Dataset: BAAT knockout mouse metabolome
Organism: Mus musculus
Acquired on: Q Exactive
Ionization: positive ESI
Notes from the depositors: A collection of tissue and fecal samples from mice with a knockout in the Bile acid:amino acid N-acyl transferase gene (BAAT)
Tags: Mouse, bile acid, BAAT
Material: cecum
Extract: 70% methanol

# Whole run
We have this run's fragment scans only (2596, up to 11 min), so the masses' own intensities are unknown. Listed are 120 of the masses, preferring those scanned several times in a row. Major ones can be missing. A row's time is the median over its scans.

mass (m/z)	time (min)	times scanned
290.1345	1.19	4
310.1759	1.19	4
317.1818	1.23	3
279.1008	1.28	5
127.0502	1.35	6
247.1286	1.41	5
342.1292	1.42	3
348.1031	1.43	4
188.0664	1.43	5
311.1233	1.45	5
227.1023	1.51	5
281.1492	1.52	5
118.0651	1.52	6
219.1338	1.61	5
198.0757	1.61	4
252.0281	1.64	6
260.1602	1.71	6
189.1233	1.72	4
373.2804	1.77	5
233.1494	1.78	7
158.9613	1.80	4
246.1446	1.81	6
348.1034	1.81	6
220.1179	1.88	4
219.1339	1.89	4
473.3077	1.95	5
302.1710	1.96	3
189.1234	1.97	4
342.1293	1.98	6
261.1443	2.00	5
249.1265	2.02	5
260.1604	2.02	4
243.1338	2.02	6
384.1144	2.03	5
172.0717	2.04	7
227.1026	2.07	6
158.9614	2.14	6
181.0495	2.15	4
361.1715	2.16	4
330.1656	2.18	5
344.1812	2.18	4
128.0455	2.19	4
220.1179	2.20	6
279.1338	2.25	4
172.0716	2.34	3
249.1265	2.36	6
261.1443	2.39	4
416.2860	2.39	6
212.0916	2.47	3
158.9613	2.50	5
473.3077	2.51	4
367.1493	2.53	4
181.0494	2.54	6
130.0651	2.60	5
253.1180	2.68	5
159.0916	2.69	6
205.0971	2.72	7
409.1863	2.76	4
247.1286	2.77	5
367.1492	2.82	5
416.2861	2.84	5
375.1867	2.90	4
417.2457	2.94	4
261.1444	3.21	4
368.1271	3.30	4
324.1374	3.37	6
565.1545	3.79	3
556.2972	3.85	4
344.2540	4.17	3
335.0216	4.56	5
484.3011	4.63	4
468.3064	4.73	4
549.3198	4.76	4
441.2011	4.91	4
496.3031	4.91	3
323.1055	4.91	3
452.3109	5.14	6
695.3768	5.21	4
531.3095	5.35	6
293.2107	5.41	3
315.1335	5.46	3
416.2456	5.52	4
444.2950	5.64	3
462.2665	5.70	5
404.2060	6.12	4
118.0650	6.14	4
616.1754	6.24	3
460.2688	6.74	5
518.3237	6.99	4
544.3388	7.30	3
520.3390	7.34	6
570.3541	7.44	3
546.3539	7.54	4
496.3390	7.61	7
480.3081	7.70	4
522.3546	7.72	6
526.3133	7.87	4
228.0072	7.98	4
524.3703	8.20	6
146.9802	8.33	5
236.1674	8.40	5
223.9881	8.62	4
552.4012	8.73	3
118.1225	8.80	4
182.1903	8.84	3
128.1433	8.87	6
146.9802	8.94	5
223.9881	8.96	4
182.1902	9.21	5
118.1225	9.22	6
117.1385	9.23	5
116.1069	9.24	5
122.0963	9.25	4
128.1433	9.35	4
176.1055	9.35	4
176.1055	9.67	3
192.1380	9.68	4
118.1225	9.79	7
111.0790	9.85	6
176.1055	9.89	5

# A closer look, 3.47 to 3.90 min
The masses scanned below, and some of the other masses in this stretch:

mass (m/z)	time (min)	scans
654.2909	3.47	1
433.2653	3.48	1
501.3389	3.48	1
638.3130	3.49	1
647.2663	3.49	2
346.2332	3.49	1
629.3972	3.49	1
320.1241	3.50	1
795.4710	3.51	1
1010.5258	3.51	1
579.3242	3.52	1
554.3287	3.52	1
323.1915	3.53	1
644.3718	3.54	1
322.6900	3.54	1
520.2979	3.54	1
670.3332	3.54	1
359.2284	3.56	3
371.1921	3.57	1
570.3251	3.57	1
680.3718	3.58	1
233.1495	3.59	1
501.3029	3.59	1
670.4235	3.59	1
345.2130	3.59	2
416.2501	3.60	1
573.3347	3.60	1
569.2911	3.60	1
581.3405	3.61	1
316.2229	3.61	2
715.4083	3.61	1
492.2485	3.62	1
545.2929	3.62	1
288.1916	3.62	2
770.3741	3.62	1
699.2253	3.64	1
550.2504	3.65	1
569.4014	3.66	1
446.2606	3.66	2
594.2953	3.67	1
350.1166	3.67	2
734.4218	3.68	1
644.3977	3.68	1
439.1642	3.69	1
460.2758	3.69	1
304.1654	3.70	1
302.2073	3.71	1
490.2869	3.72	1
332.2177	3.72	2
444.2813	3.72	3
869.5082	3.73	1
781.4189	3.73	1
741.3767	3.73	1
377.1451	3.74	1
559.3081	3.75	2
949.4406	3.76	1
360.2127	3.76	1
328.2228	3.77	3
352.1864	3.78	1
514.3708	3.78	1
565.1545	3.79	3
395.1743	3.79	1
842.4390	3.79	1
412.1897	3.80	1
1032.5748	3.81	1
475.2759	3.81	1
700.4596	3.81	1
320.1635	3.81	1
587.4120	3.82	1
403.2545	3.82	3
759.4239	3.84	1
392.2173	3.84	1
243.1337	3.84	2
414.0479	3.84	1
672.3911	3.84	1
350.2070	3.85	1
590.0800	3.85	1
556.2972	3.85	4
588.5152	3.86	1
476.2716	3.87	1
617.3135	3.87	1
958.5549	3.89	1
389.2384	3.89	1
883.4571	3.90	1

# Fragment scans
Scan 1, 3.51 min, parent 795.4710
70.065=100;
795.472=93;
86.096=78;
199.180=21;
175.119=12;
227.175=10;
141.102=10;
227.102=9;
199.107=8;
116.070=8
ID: C36H63N10O10+; most likely C36H62N10O10 as [M+H]+. No structure assigned. This scan alone may not settle the call.
Peaks:
  70.065: C4H8N+
  86.096: C5H12N+
  116.070: C5H10NO2+
  141.102: C7H13N2O+
  175.119: C6H15N4O2+
  199.107: C9H15N2O3+
  199.180: C11H23N2O+
  227.102: C10H15N2O4+
  227.175: C12H23N2O2+
  795.472: C36H63N10O10+ precursor

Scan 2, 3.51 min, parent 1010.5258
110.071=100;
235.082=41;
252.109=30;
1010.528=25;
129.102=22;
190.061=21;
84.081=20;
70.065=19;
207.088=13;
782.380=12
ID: By mass alone: 129.102 C6H13N2O+, 110.071 C5H8N3+, 84.081 C5H10N+, 70.065 C4H8N+. Often a marker: 110.071 (histidine immonium), 84.081 (lysine or pipecolate immonium), 70.065 (proline immonium); isomers are possible.

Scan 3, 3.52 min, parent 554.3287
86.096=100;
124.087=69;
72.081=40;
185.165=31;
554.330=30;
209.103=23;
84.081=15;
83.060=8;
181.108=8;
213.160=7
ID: By mass alone: 124.087 C6H10N3+, 86.096 C5H12N+, 84.081 C5H10N+, 83.060 C4H7N2+, 72.081 C4H10N+. Often a marker: 86.096 (leucine or isoleucine immonium), 84.081 (lysine or pipecolate immonium); isomers are possible.

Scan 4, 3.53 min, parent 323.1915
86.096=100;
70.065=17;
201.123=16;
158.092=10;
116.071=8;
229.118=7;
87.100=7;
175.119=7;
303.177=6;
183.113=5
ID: By mass alone: 158.092 C6H12N3O2+, 116.071 C5H10NO2+, 86.096 C5H12N+, 70.065 C4H8N+. Often a marker: 86.096 (leucine or isoleucine immonium), 70.065 (proline immonium); isomers are possible. Formula candidates: C12H27N4O6+, score 0.23.

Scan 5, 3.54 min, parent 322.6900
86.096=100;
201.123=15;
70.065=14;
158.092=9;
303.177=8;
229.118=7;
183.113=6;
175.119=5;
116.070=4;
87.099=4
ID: By mass alone: 86.096 C5H12N+, 70.065 C4H8N+. Often a marker: 86.096 (leucine or isoleucine immonium); isomers are possible.

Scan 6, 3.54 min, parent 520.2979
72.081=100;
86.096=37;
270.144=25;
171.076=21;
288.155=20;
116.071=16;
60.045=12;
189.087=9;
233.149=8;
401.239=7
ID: [M+H]+ of C22H41N5O9; a weak lead is Seryl-Threonyl-Valyl-Leucyl-Threonine, CC(C)CC(NC(=O)C(NC(=O)C(NC(=O)C(N)CO)C(C)O)C(C)C)C(=O)NC(C(=O)O)C(C)O or something close to it. Likely class: Carboxylic acids and derivatives.
Peaks:
  60.045: C2H6NO+
  72.081: C4H10N+
  86.096: C5H12N+
  116.071: C5H10NO2+
  171.076: C7H11N2O3+
  189.087: C7H13N2O4+
  233.149: C10H21N2O4+
  270.144: C12H20N3O4+
  288.155: C12H22N3O5+
  401.239: C18H33N4O6+

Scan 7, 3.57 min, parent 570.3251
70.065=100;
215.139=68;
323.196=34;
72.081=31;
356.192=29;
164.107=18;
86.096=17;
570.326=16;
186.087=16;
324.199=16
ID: C25H44N7O8+; most likely C25H43N7O8 as [M+H]+. No structure assigned. Likely class: Polypeptides. This scan alone may not settle the call.
Peaks:
  70.065: C4H8N+
  72.081: C4H10N+
  86.096: C5H12N+
  164.107: C10H14NO+
  186.087: C7H12N3O3+
  215.139: C10H19N2O3+
  323.196: C17H27N2O4+
  356.192: C15H26N5O5+
  570.326: C25H44N7O8+ precursor

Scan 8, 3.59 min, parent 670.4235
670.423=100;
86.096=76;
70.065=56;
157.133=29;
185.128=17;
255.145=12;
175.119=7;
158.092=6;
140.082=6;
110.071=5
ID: Ion formula probably C30H56N9O8+.
Peaks:
  70.065: C4H8N+
  86.096: C5H12N+
  110.071: C5H8N3+
  140.082: C6H10N3O+
  157.133: C8H17N2O+
  158.092: C6H12N3O2+
  175.119: C6H15N4O2+
  185.128: C9H17N2O2+
  255.145: C11H19N4O3+
  670.423: C30H56N9O8+ precursor

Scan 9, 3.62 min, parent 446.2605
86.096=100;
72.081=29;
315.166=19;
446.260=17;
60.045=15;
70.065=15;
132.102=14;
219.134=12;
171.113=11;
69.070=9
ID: C19H36N5O7+; most likely C19H35N5O7 as [M+H]+. No structure assigned. Likely class: Polypeptides.
Peaks:
  60.045: C2H6NO+
  69.070: C5H9+
  70.065: C4H8N+
  72.081: C4H10N+
  86.096: C5H12N+
  132.102: C6H14NO2+
  171.113: C8H15N2O2+
  219.134: C9H19N2O4+
  315.166: C13H23N4O5+
  446.260: C19H36N5O7+ precursor

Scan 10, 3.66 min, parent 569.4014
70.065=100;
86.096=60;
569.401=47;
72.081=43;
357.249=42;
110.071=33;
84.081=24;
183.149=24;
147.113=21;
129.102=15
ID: [M+H]+ of C28H52N6O6; a weak lead is CCC(C)C(NC(=O)C1CCCN1C(=O)C(N)C(C)C)C(=O)NC(CC(C)C)C(=O)NC(CCCCN)C(=O)O or something close to it.
Peaks:
  70.065: C4H8N+
  72.081: C4H10N+
  84.081: C5H10N+
  86.096: C5H12N+
  110.071: C5H8N3+
  129.102: C6H13N2O+
  147.113: C6H15N2O2+
  183.149: C10H19N2O+
  357.249: C17H33N4O4+
  569.401: C28H53N6O6+ precursor

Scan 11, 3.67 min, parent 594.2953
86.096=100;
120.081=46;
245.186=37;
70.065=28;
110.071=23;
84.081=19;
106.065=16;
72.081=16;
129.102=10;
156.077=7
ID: By mass alone: 156.077 C6H10N3O2+, 129.102 C6H13N2O+, 120.081 C8H10N+, 110.071 C5H8N3+, 106.065 C7H8N+, 86.096 C5H12N+, 84.081 C5H10N+, 72.081 C4H10N+, 70.065 C4H8N+. Often a marker: 120.081 (phenylalanine immonium), 110.071 (histidine immonium), 86.096 (leucine or isoleucine immonium); isomers are possible. Formula candidates: C36H40N3O5+, score 0.34.

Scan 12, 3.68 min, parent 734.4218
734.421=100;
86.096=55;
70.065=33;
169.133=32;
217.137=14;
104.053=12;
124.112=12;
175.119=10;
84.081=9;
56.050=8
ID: By mass alone: 169.133 C9H17N2O+, 124.112 C8H14N+, 86.096 C5H12N+, 84.081 C5H10N+, 70.065 C4H8N+, 56.050 C3H6N+. Often a marker: 86.096 (leucine or isoleucine immonium), 84.081 (lysine or pipecolate immonium), 70.065 (proline immonium); isomers are possible.

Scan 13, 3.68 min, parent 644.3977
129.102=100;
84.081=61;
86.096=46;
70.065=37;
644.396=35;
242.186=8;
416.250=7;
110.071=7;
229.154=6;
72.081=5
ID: By mass alone: 129.102 C6H13N2O+, 110.071 C5H8N3+, 86.096 C5H12N+, 84.081 C5H10N+, 70.065 C4H8N+. Often a marker: 86.096 (leucine or isoleucine immonium), 84.081 (lysine or pipecolate immonium), 70.065 (proline immonium); isomers are possible. Formula candidates: C32H55N5NaO7+, score 0.10.

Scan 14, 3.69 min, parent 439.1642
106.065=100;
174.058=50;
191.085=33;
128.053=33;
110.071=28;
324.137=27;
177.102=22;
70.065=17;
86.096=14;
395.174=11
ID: C19H27N4O6S+; most likely C19H26N4O6S as [M+H]+. No structure assigned.
Peaks:
  70.065: C4H8N+
  86.096: C5H12N+
  106.065: C7H8N+
  110.071: C5H8N3+
  128.053: C6H10NS+
  174.058: C7H12NO2S+
  177.102: C10H13N2O+
  324.137: C15H22N3O3S+
  395.174: C18H27N4O4S+ loss of CO2

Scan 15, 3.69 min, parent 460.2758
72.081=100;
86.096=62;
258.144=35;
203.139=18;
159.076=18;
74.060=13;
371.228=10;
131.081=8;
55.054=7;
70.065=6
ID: C20H38N5O7+; most likely C20H37N5O7 as [M+H]+. No structure assigned.
Peaks:
  55.054: C4H7+
  70.065: C4H8N+
  72.081: C4H10N+
  74.060: C3H8NO+
  86.096: C5H12N+
  131.081: C5H11N2O2+
  159.076: C6H11N2O3+
  203.139: C9H19N2O3+
  258.144: C11H20N3O4+
  371.228: C17H31N4O5+ loss of C3H7NO2

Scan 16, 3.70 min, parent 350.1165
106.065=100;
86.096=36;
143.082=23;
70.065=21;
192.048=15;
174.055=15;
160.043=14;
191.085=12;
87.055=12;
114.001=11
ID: The ion is C16H20N3O4S+.
Peaks:
  70.065: C4H8N+
  86.096: C5H12N+
  87.055: C3H7N2O+
  106.065: C7H8N+
  114.001: C4H4NOS+
  143.082: C6H11N2O2+
  160.043: C6H10NO2S+
  174.055: C10H8NO2+
  192.048: C10H10NOS+

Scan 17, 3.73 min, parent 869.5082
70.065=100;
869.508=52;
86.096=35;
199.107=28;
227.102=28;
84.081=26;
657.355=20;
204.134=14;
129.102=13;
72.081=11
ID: C39H69N10O12+; most likely C39H68N10O12 as [M+H]+. No structure assigned.
Peaks:
  70.065: C4H8N+
  72.081: C4H10N+
  84.081: C5H10N+
  86.096: C5H12N+
  129.102: C6H13N2O+
  199.107: C9H15N2O3+
  204.134: C8H18N3O3+
  227.102: C10H15N2O4+
  657.355: C28H49N8O10+
  869.508: C39H69N10O12+ precursor

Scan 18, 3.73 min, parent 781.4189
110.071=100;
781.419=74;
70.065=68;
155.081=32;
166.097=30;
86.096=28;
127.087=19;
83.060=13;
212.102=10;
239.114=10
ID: Ion formula probably C34H57N10O11+. This ion alone may not settle the call.
Peaks:
  70.065: C4H8N+
  83.060: C4H7N2+
  86.096: C5H12N+
  110.071: C5H8N3+
  127.087: C6H11N2O+
  155.081: C7H11N2O2+
  166.097: C8H12N3O+
  212.102: C9H14N3O3+
  239.114: C10H15N4O3+
  781.419: C34H57N10O11+ precursor

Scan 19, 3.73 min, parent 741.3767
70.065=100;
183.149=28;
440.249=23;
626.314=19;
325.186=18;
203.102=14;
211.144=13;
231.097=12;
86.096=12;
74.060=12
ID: Ion formula probably C32H53N8O12+.
Peaks:
  70.065: C4H8N+
  74.060: C3H8NO+
  86.096: C5H12N+
  183.149: C10H19N2O+
  203.102: C8H15N2O4+
  211.144: C11H19N2O2+
  231.097: C9H15N2O5+
  626.314: C27H44N7O10+
Chance of each structure for C32H52N8O12 [M+H]+:
  CC(C)CC(NC(=O)C1CCCN1C(=O)C(C)NC(=O)C(CCC(=O)O)NC(=O)C(N)C(C)O)C(=O)NC(CC(N)=O)C(=O)N1CCCC1C(=O)O (in silico) (0.12)
  other (0.88)

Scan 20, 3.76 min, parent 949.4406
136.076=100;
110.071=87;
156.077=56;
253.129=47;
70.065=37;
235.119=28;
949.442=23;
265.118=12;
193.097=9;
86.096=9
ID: By mass alone: 156.077 C6H10N3O2+, 136.076 C8H10NO+, 110.071 C5H8N3+, 86.096 C5H12N+, 70.065 C4H8N+. Often a marker: 136.076 (tyrosine immonium), 110.071 (histidine immonium), 70.065 (proline immonium); isomers are possible.

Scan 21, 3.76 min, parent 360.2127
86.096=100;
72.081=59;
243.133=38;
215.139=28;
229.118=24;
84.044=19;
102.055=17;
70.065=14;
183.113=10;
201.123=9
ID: C16H30N3O6+; most likely C16H29N3O6 as [M+H]+. No structure assigned.
Peaks:
  70.065: C4H8N+
  72.081: C4H10N+
  84.044: C4H6NO+
  86.096: C5H12N+
  102.055: C4H8NO2+
  183.113: C9H15N2O2+
  201.123: C9H17N2O3+
  215.139: C10H19N2O3+
  229.118: C10H17N2O4+
  243.133: C11H19N2O4+
Chance of each structure for C16H29N3O6 [M+H]+:
  Ile-Glu-Val, CCC(C)C(N)C(=O)NC(CCC(=O)O)C(=O)NC(C(=O)O)C(C)C (0.43)
  Leu-Glu-Val, CC(C)CC(N)C(=O)NC(CCC(=O)O)C(=O)NC(C(=O)O)C(C)C (0.09)
  other (0.48)

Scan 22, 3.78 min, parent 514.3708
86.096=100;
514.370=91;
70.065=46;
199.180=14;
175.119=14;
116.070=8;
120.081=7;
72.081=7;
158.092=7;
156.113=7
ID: The ion is C24H48N7O5+.
Peaks:
  70.065: C4H8N+
  72.081: C4H10N+
  86.096: C5H12N+
  116.070: C5H10NO2+
  120.081: C8H10N+
  156.113: C7H14N3O+
  158.092: C6H12N3O2+
  175.119: C6H15N4O2+
  199.180: C11H23N2O+
  514.370: C24H48N7O5+ precursor

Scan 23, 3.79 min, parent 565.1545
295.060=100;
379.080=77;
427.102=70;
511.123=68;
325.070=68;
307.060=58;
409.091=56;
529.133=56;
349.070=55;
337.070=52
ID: [M+H]+ of Isoschaftoside (C26H28O14); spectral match. O=c1cc(-c2ccc(O)cc2)oc2c(C3OC(CO)C(O)C(O)C3O)c(O)c(C3OCC(O)C(O)C3O)c(O)c12 Ambiguous: Schaftoside (O=c1cc(-c2ccc(O)cc2)oc2c(C3OCC(O)C(O)C3O)c(O)c(C3OC(CO)C(O)C(O)C3O)c(O)c12) fits too.
Peaks:
  295.060: C17H11O5+
  307.060: C18H11O5+
  325.070: C18H13O6+
  337.070: C19H13O6+
  427.102: C22H19O9+
  511.123: C26H23O11+ loss of 3 H2O
  529.133: C26H25O12+ loss of 2 H2O

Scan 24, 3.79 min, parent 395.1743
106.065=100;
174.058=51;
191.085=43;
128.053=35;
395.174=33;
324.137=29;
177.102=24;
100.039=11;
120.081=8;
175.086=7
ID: C18H27N4O4S+; most likely C18H26N4O4S as [M+H]+. No structure assigned.
Peaks:
  100.039: C4H6NO2+
  106.065: C7H8N+
  120.081: C8H10N+
  128.053: C6H10NS+
  174.058: C7H12NO2S+
  175.086: C10H11N2O+
  177.102: C10H13N2O+
  324.137: C15H22N3O3S+ loss of C3H5NO
  395.174: C18H27N4O4S+ precursor
Chance of each structure for C18H26N4O4S [M+H]+:
  CC(N)C(=O)NC(C(=O)NCC1NC(C(=O)O)C(C)(C)S1)c1ccccc1 (in silico) (0.19)
  other (0.81)

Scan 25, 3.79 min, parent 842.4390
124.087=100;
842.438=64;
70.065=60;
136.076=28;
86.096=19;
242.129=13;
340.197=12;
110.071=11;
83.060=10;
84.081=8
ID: C40H60N9O11+; most likely C40H59N9O11 as [M+H]+. No structure assigned.
Peaks:
  70.065: C4H8N+
  83.060: C4H7N2+
  84.081: C5H10N+
  86.096: C5H12N+
  110.071: C5H8N3+
  124.087: C6H10N3+
  136.076: C8H10NO+
  242.129: C14H16N3O+
  842.438: C40H60N9O11+ precursor

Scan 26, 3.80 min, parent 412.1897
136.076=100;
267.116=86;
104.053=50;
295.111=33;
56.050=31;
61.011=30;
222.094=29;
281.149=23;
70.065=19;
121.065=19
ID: [M+H]+ of C19H29N3O5S; probably Met-Tyr-Val, CSCCC(N)C(=O)NC(Cc1ccc(O)cc1)C(=O)NC(C(=O)O)C(C)C or a near isomer.
Peaks:
  56.050: C3H6N+
  61.011: C2H5S+
  70.065: C4H8N+
  104.053: C4H10NS+
  121.065: C8H9O+
  136.076: C8H10NO+
  222.094: C12H16NOS+
  267.116: C13H19N2O2S+
  281.149: C14H21N2O4+
  295.111: C14H19N2O3S+

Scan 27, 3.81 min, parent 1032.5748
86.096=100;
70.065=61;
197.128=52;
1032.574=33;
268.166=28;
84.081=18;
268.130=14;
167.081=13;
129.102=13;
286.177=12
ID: By mass alone: 167.081 C8H11N2O2+, 129.102 C6H13N2O+, 86.096 C5H12N+, 84.081 C5H10N+, 70.065 C4H8N+. Often a marker: 86.096 (leucine or isoleucine immonium), 84.081 (lysine or pipecolate immonium), 70.065 (proline immonium); isomers are possible.

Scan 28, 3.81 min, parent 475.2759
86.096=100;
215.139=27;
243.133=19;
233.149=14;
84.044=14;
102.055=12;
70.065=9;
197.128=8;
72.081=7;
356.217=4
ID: C21H39N4O8+; most likely C21H38N4O8 as [M+H]+. No structure assigned. Likely class: Polypeptides.
Peaks:
  70.065: C4H8N+
  72.081: C4H10N+
  84.044: C4H6NO+
  86.096: C5H12N+
  102.055: C4H8NO2+
  197.128: C10H17N2O2+
  215.139: C10H19N2O3+
  233.149: C10H21N2O4+
  243.133: C11H19N2O4+

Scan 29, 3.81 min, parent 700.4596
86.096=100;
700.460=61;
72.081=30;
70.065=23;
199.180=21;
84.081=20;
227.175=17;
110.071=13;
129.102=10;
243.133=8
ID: By mass alone: 129.102 C6H13N2O+, 110.071 C5H8N3+, 86.096 C5H12N+, 84.081 C5H10N+, 72.081 C4H10N+, 70.065 C4H8N+. Often a marker: 86.096 (leucine or isoleucine immonium), 84.081 (lysine or pipecolate immonium), 70.065 (proline immonium); isomers are possible.

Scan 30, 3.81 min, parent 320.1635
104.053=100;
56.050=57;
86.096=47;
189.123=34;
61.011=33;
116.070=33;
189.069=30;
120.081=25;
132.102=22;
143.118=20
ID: C13H26N3O4S+; most likely C13H25N3O4S as [M+H]+. No structure assigned. Likely class: Carboxylic acids and derivatives.
Peaks:
  56.050: C3H6N+
  61.011: C2H5S+
  86.096: C5H12N+
  104.053: C4H10NS+
  116.070: C5H10NO2+
  120.081: C8H10N+
  132.102: C6H14NO2+
  143.118: C7H15N2O+
  189.069: C7H13N2O2S+
  189.123: C8H17N2O3+

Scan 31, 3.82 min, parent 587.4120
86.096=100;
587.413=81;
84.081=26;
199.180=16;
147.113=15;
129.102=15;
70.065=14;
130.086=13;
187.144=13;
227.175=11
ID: C28H55N6O7+; most likely C28H54N6O7 as [M+H]+. No structure assigned. Likely class: Carboxylic acids and derivatives.
Peaks:
  70.065: C4H8N+
  84.081: C5H10N+
  86.096: C5H12N+
  129.102: C6H13N2O+
  130.086: C6H12NO2+
  147.113: C6H15N2O2+
  187.144: C9H19N2O2+
  199.180: C11H23N2O+
  227.175: C12H23N2O2+
  587.413: C28H55N6O7+ precursor

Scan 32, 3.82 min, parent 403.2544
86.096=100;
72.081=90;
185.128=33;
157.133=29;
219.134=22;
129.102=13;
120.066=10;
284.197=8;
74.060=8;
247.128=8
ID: C18H35N4O6+; most likely C18H34N4O6 as [M+H]+. No structure assigned. Likely class: Polypeptides.
Peaks:
  72.081: C4H10N+
  74.060: C3H8NO+
  86.096: C5H12N+
  120.066: C4H10NO3+
  129.102: C6H13N2O+
  157.133: C8H17N2O+
  185.128: C9H17N2O2+
  219.134: C9H19N2O4+
  247.128: C10H19N2O5+
  284.197: C14H26N3O3+

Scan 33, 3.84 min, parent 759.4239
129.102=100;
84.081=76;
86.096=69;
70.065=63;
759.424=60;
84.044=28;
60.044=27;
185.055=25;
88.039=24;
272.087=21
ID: By mass alone: 129.102 C6H13N2O+, 88.039 C3H6NO2+, 86.096 C5H12N+, 84.081 C5H10N+, 84.044 C4H6NO+, 70.065 C4H8N+, 60.044 C2H6NO+. Often a marker: 86.096 (leucine or isoleucine immonium), 84.081 (lysine or pipecolate immonium), 84.044 (glutamate or glutamine fragment); isomers are possible. Formula candidates: C33H59N8O12+, score 0.12.

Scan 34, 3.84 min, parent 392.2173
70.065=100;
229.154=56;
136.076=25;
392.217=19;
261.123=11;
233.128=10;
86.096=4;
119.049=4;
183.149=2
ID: [M+H]+ of C20H29N3O5; a weak lead is Tyr-Pro-Ile, CCC(C)C(NC(=O)C1CCCN1C(=O)C(N)Cc1ccc(O)cc1)C(=O)O or something close to it.
Peaks:
  70.065: C4H8N+
  86.096: C5H12N+
  136.076: C8H10NO+
  229.154: C11H21N2O3+
  233.128: C13H17N2O2+
  261.123: C14H17N2O3+
  392.217: C20H30N3O5+ precursor
Chance of each structure for C20H29N3O5 [M+H]+:
  Tyr-Pro-Ile, CCC(C)C(NC(=O)C1CCCN1C(=O)C(N)Cc1ccc(O)cc1)C(=O)O (0.19)
  Tyr-Pro-Leu, CC(C)CC(NC(=O)C1CCCN1C(=O)C(N)Cc1ccc(O)cc1)C(=O)O (0.18)
  other (0.63)

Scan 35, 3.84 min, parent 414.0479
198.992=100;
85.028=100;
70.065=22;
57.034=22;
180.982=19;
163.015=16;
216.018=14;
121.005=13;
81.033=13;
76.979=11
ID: The ion is C12H23Cl3NO8+. Likely class: Organooxygen compounds.
Peaks:
  57.034: C3H5O+
  76.979: C2H2ClO+
  81.033: C5H5O+
  85.028: C4H5O2+
  121.005: C4H6ClO2+
  163.015: C6H8ClO3+
  180.982: C6H7Cl2O2+
  198.992: C6H9Cl2O3+
  216.018: C6H12Cl2NO3+

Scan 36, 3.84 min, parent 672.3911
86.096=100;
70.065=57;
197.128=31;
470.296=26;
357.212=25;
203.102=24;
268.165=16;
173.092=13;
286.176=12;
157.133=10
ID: By mass alone: 173.092 C7H13N2O3+, 157.133 C8H17N2O+, 86.096 C5H12N+, 70.065 C4H8N+. Often a marker: 86.096 (leucine or isoleucine immonium), 70.065 (proline immonium); isomers are possible.

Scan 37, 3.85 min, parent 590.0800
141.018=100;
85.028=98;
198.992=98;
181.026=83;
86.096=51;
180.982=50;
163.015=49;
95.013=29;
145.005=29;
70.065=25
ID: The ion is C18H31Cl3NO14+.
Peaks:
  85.028: C4H5O2+
  95.013: C5H3O2+
  141.018: C6H5O4+
  145.005: C6H6ClO2+
  163.015: C6H8ClO3+
  180.982: C6H7Cl2O2+
  181.026: C6H10ClO4+
  198.992: C6H9Cl2O3+

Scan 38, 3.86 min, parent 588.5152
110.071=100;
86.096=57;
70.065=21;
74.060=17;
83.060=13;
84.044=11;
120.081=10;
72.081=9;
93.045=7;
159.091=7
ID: By mass alone: 159.091 C10H11N2+, 120.081 C8H10N+, 110.071 C5H8N3+, 93.045 C5H5N2+, 86.096 C5H12N+, 84.044 C4H6NO+, 83.060 C4H7N2+, 74.060 C3H8NO+, 72.081 C4H10N+, 70.065 C4H8N+. Often a marker: 110.071 (histidine immonium), 86.096 (leucine or isoleucine immonium), 70.065 (proline immonium); isomers are possible.

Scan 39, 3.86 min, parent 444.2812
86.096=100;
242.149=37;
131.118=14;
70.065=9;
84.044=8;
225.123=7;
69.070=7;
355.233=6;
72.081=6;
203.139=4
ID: C20H38N5O6+; most likely C20H37N5O6 as [M+H]+. No structure assigned.
Peaks:
  69.070: C5H9+
  70.065: C4H8N+
  72.081: C4H10N+
  84.044: C4H6NO+
  86.096: C5H12N+
  131.118: C6H15N2O+
  225.123: C11H17N2O3+
  242.149: C11H20N3O3+
  355.233: C17H31N4O4+ loss of C3H7NO2

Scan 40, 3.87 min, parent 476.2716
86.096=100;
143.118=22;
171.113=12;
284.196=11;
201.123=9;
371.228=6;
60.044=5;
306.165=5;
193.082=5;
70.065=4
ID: C20H38N5O8+; most likely C20H37N5O8 as [M+H]+. No structure assigned.
Peaks:
  60.044: C2H6NO+
  86.096: C5H12N+
  143.118: C7H15N2O+
  171.113: C8H15N2O2+
  193.082: C6H13N2O5+
  201.123: C9H17N2O3+
  284.196: C14H26N3O3+
  306.165: C12H24N3O6+
  371.228: C17H31N4O5+

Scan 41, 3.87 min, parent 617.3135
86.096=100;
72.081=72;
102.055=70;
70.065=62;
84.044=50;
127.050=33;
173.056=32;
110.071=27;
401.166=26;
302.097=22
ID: Ion formula probably C26H45N6O11+. This spectrum alone may not be enough to confirm it.
Peaks:
  70.065: C4H8N+
  72.081: C4H10N+
  84.044: C4H6NO+
  86.096: C5H12N+
  102.055: C4H8NO2+
  110.071: C5H8N3+
  127.050: C5H7N2O2+
  173.056: C6H9N2O4+
  302.097: C23H12N+
  401.166: C16H25N4O8+

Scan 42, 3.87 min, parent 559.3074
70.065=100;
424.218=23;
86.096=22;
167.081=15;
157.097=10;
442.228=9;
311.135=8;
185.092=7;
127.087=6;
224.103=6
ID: C24H43N6O9+; most likely C24H42N6O9 as [M+H]+. No structure assigned. Likely class: Polypeptides.
Peaks:
  70.065: C4H8N+
  86.096: C5H12N+
  127.087: C6H11N2O+
  157.097: C7H13N2O2+
  167.081: C8H11N2O2+
  185.092: C8H13N2O3+
  224.103: C10H14N3O3+
  311.135: C13H19N4O5+
  424.218: C19H30N5O6+
  442.228: C19H32N5O7+

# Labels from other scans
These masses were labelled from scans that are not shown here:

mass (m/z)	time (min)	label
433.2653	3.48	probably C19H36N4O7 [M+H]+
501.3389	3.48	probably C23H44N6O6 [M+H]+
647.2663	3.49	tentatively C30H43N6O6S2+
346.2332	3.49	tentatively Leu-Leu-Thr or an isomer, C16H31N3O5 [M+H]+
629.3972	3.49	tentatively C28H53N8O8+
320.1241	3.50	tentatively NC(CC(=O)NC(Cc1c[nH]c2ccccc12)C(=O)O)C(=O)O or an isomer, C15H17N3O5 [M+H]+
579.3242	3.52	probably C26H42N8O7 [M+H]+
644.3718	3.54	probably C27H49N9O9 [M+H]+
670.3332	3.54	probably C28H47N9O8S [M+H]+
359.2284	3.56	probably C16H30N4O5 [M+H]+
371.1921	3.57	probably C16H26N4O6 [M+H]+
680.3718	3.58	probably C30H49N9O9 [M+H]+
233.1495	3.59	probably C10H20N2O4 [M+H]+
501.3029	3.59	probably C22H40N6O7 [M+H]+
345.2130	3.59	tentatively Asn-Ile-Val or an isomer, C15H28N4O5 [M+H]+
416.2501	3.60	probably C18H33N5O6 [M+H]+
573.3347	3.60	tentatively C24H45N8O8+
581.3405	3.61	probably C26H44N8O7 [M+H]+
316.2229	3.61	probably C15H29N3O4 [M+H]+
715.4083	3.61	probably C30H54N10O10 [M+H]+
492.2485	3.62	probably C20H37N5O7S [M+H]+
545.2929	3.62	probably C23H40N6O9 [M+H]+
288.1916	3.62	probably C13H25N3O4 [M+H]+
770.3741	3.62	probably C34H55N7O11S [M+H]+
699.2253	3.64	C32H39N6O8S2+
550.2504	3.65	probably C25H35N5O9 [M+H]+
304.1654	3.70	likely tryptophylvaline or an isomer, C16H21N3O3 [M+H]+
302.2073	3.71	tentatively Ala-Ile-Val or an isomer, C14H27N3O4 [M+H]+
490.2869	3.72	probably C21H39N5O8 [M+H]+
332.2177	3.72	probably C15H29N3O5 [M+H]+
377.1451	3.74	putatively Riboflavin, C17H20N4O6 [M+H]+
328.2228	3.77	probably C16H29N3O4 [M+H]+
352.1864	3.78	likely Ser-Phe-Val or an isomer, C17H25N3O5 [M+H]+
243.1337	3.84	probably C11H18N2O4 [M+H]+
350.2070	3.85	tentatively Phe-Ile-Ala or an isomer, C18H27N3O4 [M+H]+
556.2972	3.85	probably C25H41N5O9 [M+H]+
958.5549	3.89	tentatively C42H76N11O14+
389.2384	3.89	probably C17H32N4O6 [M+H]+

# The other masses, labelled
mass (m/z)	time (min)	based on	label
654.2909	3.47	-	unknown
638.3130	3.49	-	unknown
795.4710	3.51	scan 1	probably C36H62N10O10 [M+H]+
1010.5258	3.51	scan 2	unknown
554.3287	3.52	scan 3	unknown
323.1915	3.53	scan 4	unknown
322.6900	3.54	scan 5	unknown
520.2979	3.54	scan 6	tentatively Seryl-Threonyl-Valyl-Leucyl-Threonine or an isomer, C22H41N5O9 [M+H]+
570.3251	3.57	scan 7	probably C25H43N7O8 [M+H]+
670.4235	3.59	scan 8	tentatively C30H56N9O8+
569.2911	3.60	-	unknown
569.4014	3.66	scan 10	tentatively CCC(C)C(NC(=O)C1CCCN1C(=O)C(N)C(C)C)C(=O)NC(CC(C)C)C(=O)NC(CCCCN)C(=O)O or an isomer, C28H52N6O6 [M+H]+
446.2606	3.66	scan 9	probably C19H35N5O7 [M+H]+
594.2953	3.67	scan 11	unknown
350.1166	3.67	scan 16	C16H20N3O4S+
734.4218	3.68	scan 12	unknown
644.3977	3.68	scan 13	unknown
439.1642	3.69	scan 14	probably C19H26N4O6S [M+H]+
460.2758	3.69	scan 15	probably C20H37N5O7 [M+H]+
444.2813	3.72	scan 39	probably C20H37N5O6 [M+H]+
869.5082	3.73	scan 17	probably C39H68N10O12 [M+H]+
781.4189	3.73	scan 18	tentatively C34H57N10O11+
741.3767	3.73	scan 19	tentatively C32H53N8O12+
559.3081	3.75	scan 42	probably C24H42N6O9 [M+H]+
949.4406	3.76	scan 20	unknown
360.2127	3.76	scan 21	probably C16H29N3O6 [M+H]+
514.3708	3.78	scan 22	C24H48N7O5+
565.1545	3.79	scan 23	putatively Isoschaftoside or an isomer, C26H28O14 [M+H]+
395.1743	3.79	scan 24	probably C18H26N4O4S [M+H]+
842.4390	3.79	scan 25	probably C40H59N9O11 [M+H]+
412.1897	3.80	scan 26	likely Met-Tyr-Val or an isomer, C19H29N3O5S [M+H]+
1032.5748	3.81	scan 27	unknown
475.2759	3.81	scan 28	probably C21H38N4O8 [M+H]+
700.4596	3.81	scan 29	unknown
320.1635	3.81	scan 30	probably C13H25N3O4S [M+H]+
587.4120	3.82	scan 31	probably C28H54N6O7 [M+H]+
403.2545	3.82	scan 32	probably C18H34N4O6 [M+H]+
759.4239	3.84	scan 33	unknown
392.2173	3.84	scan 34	tentatively Tyr-Pro-Ile or an isomer, C20H29N3O5 [M+H]+
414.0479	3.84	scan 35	C12H23Cl3NO8+
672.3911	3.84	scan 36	unknown
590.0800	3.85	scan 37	C18H31Cl3NO14+
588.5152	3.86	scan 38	unknown
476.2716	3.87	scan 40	probably C20H37N5O8 [M+H]+
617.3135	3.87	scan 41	tentatively C26H45N6O11+
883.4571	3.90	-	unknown